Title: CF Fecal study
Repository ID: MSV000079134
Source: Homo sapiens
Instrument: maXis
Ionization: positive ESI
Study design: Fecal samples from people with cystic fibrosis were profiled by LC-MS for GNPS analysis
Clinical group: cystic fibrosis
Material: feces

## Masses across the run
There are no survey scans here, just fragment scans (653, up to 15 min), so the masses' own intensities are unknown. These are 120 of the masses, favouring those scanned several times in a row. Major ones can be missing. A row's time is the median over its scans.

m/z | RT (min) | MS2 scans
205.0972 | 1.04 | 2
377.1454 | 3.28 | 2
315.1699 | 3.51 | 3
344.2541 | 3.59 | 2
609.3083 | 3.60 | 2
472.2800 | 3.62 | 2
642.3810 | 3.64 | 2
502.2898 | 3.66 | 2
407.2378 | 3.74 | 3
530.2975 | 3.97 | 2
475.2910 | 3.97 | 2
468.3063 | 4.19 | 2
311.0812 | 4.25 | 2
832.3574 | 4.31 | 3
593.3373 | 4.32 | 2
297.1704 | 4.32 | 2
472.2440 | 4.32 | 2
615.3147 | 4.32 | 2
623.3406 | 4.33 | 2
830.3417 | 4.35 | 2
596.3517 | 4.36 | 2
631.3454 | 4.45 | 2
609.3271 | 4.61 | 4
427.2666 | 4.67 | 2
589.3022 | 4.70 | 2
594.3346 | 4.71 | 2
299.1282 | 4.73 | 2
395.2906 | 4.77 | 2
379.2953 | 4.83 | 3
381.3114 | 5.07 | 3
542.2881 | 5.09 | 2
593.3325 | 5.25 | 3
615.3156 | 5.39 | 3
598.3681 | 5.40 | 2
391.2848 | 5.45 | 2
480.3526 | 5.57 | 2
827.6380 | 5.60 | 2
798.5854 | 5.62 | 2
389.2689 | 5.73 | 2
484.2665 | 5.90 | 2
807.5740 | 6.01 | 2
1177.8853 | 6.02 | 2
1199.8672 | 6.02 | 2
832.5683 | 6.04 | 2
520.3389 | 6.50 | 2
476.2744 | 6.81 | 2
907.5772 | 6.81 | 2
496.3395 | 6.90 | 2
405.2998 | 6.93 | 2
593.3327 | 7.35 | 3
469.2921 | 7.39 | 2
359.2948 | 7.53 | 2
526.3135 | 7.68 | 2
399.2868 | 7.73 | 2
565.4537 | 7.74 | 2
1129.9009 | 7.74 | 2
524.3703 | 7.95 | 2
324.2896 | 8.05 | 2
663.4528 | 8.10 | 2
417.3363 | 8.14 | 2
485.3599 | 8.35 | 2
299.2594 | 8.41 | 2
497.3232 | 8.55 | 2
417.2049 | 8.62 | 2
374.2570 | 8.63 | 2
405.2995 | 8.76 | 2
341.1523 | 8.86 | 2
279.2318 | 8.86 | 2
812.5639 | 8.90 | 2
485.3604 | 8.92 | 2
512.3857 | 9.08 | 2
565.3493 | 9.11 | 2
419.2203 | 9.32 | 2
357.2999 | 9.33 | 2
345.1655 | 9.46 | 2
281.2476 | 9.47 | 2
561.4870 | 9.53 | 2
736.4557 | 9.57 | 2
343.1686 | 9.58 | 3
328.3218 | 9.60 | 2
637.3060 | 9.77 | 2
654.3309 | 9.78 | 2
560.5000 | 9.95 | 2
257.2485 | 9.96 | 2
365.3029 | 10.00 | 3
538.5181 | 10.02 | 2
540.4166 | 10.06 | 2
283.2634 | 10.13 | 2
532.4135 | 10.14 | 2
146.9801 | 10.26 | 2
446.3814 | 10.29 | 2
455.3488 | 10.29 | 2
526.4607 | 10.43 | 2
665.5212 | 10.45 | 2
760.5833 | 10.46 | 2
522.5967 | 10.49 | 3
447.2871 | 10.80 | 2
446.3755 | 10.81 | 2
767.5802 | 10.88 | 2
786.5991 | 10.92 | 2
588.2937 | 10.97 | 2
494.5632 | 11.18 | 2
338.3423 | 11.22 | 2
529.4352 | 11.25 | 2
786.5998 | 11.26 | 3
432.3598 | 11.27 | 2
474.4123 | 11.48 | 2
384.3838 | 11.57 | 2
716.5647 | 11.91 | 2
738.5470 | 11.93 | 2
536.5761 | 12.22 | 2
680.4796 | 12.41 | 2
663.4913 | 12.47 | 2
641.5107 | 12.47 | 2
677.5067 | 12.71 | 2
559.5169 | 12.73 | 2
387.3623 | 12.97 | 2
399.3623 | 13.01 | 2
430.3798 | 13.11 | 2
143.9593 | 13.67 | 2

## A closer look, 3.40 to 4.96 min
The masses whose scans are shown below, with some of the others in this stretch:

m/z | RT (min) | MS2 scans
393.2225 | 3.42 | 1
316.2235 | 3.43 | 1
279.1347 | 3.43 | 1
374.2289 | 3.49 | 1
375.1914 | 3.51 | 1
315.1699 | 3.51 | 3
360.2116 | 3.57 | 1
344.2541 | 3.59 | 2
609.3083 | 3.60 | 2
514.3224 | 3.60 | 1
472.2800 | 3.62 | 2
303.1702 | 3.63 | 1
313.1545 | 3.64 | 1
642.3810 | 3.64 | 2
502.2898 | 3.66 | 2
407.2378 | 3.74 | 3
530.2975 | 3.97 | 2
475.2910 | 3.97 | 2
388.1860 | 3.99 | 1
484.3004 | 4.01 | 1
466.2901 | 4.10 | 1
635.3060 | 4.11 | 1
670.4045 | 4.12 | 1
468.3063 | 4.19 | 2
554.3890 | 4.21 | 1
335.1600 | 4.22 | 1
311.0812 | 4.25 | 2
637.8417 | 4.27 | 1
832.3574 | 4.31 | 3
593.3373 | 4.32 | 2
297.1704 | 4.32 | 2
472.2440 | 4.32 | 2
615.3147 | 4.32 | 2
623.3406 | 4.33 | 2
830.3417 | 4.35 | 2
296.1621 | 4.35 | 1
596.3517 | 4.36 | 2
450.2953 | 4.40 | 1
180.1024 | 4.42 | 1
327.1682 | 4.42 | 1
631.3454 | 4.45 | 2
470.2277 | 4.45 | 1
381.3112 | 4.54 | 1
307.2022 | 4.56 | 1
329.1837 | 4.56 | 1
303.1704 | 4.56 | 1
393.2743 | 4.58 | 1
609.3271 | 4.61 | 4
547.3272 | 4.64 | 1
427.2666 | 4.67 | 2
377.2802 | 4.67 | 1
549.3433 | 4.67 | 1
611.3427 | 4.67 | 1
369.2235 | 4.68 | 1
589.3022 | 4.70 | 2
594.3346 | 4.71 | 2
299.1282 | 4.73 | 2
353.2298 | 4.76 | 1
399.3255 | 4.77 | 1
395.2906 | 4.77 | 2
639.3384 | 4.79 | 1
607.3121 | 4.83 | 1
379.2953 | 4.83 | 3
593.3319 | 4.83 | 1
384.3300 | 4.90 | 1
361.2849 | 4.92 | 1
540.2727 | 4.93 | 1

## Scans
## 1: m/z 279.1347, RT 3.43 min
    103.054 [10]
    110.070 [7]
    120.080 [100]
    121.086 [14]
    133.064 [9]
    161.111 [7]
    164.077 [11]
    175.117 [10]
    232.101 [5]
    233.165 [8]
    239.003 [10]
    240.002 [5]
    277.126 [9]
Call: Small ions: 120.080 C8H10N+, 103.054 C8H7+. Candidate ion formulas, none certain: C14H19N2O4+, score 0.34. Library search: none.

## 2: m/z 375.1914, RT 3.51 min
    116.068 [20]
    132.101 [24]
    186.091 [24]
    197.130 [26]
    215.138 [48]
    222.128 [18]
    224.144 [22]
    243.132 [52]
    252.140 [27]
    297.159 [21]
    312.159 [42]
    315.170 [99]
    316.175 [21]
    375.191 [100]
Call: Mass differences fit C2H4O2 to 315.170. C20H27N2O5+; most likely C20H26N2O5 as [M+H]+. No structure assigned. Confidence 0.75.

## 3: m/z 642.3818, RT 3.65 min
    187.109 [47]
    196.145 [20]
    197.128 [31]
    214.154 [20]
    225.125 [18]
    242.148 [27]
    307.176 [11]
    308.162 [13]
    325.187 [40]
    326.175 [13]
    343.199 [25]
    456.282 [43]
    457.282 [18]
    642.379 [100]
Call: C29H52N7O9+; most likely C29H51N7O9 as [M+H]+. No structure assigned. Confidence 0.92.

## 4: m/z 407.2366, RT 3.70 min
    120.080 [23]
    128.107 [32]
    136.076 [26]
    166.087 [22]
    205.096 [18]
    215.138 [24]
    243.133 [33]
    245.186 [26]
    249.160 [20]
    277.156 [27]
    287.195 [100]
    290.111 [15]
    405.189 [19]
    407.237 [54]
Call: Small ions: 136.076 C8H10NO+, 128.107 C7H14NO+, 120.080 C8H10N+. No confident formula. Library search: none.

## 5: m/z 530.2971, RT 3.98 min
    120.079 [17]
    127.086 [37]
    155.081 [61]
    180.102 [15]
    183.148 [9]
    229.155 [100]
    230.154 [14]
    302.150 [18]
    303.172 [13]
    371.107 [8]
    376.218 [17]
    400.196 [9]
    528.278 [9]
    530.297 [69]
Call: [M+H]+ of C27H39N5O6; a weak lead is CCC(C)C(NC(=O)C1CCCN1C(=O)C(Cc1ccccc1)NC(=O)C1CCCN1C(=O)CN)C(=O)O or something close to it. Confidence 0.51.

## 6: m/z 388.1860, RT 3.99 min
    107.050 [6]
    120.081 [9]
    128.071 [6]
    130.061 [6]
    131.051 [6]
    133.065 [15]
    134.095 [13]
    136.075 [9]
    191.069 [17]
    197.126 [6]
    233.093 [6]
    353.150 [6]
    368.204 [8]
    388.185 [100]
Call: Small ions: 128.071 C6H10NO2+, 120.081 C8H10N+. No confident formula. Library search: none.

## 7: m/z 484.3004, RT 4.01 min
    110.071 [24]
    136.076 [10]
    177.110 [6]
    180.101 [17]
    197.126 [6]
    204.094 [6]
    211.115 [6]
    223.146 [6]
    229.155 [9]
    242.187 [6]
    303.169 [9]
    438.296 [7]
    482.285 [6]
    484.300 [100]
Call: Small ions: 136.076 C8H10NO+, 110.071 C5H8N3+. No confident formula. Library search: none.

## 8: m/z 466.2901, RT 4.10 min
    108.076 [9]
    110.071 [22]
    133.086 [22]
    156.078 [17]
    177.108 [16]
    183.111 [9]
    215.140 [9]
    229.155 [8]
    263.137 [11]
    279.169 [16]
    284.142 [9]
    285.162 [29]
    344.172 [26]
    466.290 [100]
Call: Small ions: 133.086 C6H13O3+, 110.071 C5H8N3+. No confident formula. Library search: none.

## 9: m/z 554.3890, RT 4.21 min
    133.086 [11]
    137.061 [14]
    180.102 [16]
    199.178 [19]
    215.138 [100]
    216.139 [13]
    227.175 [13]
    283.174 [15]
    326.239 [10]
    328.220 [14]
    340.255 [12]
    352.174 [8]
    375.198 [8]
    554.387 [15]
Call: Tentative composition C28H52N5O6+. A better scan would help confirm this. Confidence 0.56.

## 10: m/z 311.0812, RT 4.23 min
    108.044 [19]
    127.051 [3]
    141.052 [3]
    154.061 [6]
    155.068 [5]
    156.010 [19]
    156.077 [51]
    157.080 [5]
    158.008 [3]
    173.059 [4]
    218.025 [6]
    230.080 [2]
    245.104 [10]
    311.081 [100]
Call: Likely Sulfadimethoxine, COc1cc(NS(=O)(=O)c2ccc(N)cc2)nc(OC)n1 (C12H14N4O4S, [M+H]+). Confidence 0.78.
Ranked candidates for C12H14N4O4S [M+H]+: Sulfadimethoxine, COc1cc(NS(=O)(=O)c2ccc(N)cc2)nc(OC)n1 78% | sulphamoprine, COc1cc(OC)nc(NS(=O)(=O)c2ccc(N)cc2)n1 9% | Sulfadoxine, COc1ncnc(NS(=O)(=O)c2ccc(N)cc2)c1OC 5% | not listed 8%

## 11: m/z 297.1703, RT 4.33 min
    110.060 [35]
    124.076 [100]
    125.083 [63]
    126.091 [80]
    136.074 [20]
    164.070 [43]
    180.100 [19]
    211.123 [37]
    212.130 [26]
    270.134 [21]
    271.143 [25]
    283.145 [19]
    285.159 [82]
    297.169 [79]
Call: Small ions: 126.091 C7H12NO+, 124.076 C7H10NO+. No confident formula. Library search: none.

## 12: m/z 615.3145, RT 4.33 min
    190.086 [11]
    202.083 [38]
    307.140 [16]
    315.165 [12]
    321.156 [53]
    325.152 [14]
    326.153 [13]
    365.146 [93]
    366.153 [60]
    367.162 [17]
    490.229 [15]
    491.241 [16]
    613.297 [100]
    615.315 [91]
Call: Composition C33H44N4NaO6+; not identified further. Confidence 0.96.

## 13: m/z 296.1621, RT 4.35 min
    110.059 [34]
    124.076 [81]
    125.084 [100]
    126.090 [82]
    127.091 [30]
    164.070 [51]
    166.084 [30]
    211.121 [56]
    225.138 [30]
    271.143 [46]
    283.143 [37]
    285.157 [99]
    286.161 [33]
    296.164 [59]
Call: Small ions: 124.076 C7H10NO+. No confident formula. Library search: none.

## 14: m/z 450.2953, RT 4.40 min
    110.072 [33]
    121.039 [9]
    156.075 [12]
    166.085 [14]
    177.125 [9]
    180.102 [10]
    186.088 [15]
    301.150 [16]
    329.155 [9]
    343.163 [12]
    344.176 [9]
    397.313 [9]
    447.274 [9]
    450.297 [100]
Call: No confident formula. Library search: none.

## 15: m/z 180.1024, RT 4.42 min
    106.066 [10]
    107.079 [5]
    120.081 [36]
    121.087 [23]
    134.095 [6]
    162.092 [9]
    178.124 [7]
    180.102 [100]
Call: Mass differences fit H2O to 162.092, C2H4O2 to 120.081. Tentative composition C10H14NO2+. This spectrum alone may not be enough to confirm it. Confidence 0.68.

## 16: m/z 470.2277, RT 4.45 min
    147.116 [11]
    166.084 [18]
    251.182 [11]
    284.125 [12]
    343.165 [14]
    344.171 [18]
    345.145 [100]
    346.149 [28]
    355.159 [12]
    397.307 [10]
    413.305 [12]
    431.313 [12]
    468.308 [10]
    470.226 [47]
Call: No confident formula. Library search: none.

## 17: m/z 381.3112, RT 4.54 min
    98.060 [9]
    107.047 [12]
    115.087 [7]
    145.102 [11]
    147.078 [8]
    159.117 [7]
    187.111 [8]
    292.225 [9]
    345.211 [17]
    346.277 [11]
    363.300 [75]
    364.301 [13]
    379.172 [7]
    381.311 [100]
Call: Mass differences fit H2O to 363.300. Tentative composition C22H41N2O3+. Confidence 0.80.

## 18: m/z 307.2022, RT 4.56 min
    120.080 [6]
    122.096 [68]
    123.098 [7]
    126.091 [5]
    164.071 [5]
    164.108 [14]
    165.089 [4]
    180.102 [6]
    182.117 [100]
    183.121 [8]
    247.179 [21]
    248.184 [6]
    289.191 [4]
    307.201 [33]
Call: C17H27N2O3+; most likely C17H26N2O3 as [M+H]+. No structure assigned. A better scan would help confirm this. Confidence 0.75.

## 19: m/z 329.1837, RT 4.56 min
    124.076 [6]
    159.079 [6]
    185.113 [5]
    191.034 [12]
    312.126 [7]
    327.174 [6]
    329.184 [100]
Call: Appears at about the same time as scan 18, and together they fit one molecule, C17H26N2O3, as [M+H]+ there and [M+Na]+ here. The ion is then C17H26N2NaO3+.

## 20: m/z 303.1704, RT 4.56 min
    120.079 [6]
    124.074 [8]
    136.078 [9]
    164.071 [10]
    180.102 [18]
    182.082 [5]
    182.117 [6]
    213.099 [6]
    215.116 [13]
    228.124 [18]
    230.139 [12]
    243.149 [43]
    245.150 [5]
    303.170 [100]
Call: Mass differences fit C2H4O2 to 243.149. C17H23N2O3+; most likely C17H22N2O3 as [M+H]+. No structure assigned.

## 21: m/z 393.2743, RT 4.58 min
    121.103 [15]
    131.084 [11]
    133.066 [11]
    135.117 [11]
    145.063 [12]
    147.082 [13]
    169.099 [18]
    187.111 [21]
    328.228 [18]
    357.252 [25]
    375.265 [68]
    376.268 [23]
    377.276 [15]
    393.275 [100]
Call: Mass differences fit 2 H2O to 357.252. Tentative composition C22H37N2O4+.

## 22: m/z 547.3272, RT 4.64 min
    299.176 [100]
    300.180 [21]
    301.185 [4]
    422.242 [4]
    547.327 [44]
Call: C32H43N4O4+; most likely C32H42N4O4 as [M+H]+. No structure assigned. Confidence 0.79.

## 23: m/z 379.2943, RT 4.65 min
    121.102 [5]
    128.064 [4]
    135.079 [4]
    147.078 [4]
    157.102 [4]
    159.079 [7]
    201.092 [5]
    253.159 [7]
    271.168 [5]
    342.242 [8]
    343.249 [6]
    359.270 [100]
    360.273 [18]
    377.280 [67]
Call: Tentative composition C22H39N2O3+. A better scan would help confirm this.

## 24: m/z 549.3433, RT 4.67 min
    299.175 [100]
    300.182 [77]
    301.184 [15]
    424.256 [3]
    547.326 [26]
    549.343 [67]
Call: C32H45N4O4+; most likely C32H44N4O4 as [M+H]+. No structure assigned. Confidence 0.87. Likely class: Tetrapyrroles and derivatives. A better scan would help confirm this.

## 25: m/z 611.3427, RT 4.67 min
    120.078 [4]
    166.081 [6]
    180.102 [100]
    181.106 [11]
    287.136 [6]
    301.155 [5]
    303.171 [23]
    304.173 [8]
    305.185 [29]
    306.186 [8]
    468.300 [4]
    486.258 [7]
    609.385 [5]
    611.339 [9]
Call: C33H47N4O7+; most likely C33H46N4O7 as [M+H]+. No structure assigned. Confidence 0.81. Likely class: Tetrapyrroles and derivatives.

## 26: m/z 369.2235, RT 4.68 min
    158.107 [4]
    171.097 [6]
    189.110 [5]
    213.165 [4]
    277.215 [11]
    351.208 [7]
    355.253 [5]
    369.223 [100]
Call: Tentative composition C18H34NaO6+. Another ion of the same compound would help confirm this.

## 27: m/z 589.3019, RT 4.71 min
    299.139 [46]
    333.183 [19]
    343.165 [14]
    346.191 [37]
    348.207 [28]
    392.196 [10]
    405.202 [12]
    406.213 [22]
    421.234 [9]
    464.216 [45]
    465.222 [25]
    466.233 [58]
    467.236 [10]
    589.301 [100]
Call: C33H41N4O6+; most likely C33H40N4O6 as [M+H]+. No structure assigned. Confidence 0.85. Likely class: Tetrapyrroles and derivatives.
Ranked candidates for C33H40N4O6 [M+H]+: CC=C1C(=CC2=NC(=Cc3[nH]c(CC4NC(=O)C(CC)=C4C)c(C)c3CCC(=O)O)C(CCC(=O)O)=C2C)NC(=O)C1C (in silico) 13% | not listed 87%

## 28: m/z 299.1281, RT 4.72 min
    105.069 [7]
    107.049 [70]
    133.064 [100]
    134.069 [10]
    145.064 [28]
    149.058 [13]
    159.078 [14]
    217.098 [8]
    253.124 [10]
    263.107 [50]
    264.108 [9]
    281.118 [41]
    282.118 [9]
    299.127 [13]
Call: Neutral formula C18H18O4 ([M+H]+); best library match Enterolactone, SMILES O=C1OCC(Cc2cccc(O)c2)C1Cc1cccc(O)c1.

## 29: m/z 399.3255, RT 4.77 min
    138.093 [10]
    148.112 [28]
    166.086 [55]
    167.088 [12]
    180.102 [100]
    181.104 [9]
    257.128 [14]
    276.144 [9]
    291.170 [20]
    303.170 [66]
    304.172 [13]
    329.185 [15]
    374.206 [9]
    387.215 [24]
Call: Small ions: 148.112 C10H14N+. No confident formula. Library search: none.

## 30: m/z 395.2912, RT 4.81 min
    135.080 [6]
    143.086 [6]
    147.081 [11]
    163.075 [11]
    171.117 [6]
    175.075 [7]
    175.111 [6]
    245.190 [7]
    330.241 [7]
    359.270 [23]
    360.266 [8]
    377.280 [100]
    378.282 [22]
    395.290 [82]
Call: Mass differences fit H2O to 377.280, 2 H2O to 359.270. Tentative composition C22H39N2O4+. Another ion of the same compound would help confirm this. Confidence 0.71.

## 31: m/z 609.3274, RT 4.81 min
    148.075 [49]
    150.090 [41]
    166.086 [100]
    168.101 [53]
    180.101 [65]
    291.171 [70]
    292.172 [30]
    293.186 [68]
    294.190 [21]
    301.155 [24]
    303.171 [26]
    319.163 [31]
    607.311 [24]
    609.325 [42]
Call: C33H45N4O7+; most likely C33H44N4O7 as [M+H]+. No structure assigned. Confidence 0.93.

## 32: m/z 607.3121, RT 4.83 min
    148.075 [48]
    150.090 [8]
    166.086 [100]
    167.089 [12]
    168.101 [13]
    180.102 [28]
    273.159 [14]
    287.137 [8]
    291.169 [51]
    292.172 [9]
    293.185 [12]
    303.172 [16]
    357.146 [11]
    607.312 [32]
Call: Tentative composition C33H43N4O7+. Confidence 0.88.

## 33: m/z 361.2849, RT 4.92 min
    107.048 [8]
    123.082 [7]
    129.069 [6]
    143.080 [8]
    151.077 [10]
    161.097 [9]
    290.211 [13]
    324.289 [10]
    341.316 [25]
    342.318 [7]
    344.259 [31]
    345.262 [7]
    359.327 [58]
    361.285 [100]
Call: Tentative composition C22H37N2O2+. Another ion of the same compound would help confirm this.

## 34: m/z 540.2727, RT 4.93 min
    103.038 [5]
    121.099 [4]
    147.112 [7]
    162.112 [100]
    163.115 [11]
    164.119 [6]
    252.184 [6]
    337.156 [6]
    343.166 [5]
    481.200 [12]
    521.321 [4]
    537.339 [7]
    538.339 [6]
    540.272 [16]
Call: Mass differences fit C3H9N to 481.200. Small ions: 147.112 C6H15N2O2+. No confident formula. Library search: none.

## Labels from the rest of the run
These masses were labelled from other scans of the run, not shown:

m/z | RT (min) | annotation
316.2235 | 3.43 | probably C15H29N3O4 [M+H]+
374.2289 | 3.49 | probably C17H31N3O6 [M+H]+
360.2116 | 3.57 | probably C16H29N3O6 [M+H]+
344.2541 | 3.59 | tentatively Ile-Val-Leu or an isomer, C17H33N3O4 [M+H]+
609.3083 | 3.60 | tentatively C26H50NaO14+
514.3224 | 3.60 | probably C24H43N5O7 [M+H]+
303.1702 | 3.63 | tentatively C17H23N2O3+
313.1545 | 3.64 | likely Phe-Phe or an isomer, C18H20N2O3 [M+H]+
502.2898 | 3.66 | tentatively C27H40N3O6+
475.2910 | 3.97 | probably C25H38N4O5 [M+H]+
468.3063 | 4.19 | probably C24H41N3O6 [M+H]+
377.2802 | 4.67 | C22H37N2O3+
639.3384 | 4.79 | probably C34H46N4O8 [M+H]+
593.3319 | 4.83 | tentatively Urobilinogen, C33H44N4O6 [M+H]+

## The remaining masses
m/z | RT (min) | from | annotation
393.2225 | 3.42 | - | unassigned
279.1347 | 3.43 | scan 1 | unassigned
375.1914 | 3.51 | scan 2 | probably C20H26N2O5 [M+H]+
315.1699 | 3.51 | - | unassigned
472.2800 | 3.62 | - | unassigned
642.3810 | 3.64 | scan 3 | probably C29H51N7O9 [M+H]+
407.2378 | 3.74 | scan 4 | unassigned
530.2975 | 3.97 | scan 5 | tentatively CCC(C)C(NC(=O)C1CCCN1C(=O)C(Cc1ccccc1)NC(=O)C1CCCN1C(=O)CN)C(=O)O or an isomer, C27H39N5O6 [M+H]+
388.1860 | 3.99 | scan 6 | unassigned
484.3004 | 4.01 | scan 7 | unassigned
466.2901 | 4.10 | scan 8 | unassigned
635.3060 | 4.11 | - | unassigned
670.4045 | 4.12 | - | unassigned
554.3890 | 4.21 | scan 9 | tentatively C28H52N5O6+
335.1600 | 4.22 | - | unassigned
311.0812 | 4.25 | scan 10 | likely Sulfadimethoxine, C12H14N4O4S [M+H]+, often an added standard
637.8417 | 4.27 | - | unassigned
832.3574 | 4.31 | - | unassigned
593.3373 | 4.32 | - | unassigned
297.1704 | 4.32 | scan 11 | unassigned
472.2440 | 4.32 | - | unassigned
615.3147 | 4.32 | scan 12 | C33H44N4NaO6+
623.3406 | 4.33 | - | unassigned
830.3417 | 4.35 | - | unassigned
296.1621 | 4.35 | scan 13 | unassigned
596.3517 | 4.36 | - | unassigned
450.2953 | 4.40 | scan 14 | unassigned
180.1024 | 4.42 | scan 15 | tentatively C10H14NO2+
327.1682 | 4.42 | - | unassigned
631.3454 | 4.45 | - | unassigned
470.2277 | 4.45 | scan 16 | unassigned
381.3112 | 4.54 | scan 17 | tentatively C22H41N2O3+
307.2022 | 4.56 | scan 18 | probably C17H26N2O3 [M+H]+
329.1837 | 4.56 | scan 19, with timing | probably [M+Na]+ of the molecule that gives 307.2022 (C17H26N2O3)
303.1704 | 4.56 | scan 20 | probably C17H22N2O3 [M+H]+
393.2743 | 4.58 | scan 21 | tentatively C22H37N2O4+
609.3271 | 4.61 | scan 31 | probably C33H44N4O7 [M+H]+
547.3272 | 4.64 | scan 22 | probably C32H42N4O4 [M+H]+
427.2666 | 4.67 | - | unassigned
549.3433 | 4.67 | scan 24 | probably C32H44N4O4 [M+H]+
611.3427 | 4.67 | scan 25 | probably C33H46N4O7 [M+H]+
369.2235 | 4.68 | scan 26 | tentatively C18H34NaO6+
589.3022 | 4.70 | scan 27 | probably C33H40N4O6 [M+H]+
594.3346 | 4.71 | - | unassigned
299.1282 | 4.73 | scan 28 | putatively Enterolactone, C18H18O4 [M+H]+
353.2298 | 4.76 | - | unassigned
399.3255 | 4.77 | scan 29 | unassigned
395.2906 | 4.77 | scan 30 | tentatively C22H39N2O4+
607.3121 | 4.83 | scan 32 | tentatively C33H43N4O7+
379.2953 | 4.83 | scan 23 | tentatively C22H39N2O3+
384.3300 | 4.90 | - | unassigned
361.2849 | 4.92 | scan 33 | tentatively C22H37N2O2+
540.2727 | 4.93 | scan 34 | unassigned

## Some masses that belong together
- At 4.56 min, 2 masses probably come from one molecule, C17H26N2O3: 307.2022 [M+H]+ and 329.1837 [M+Na]+.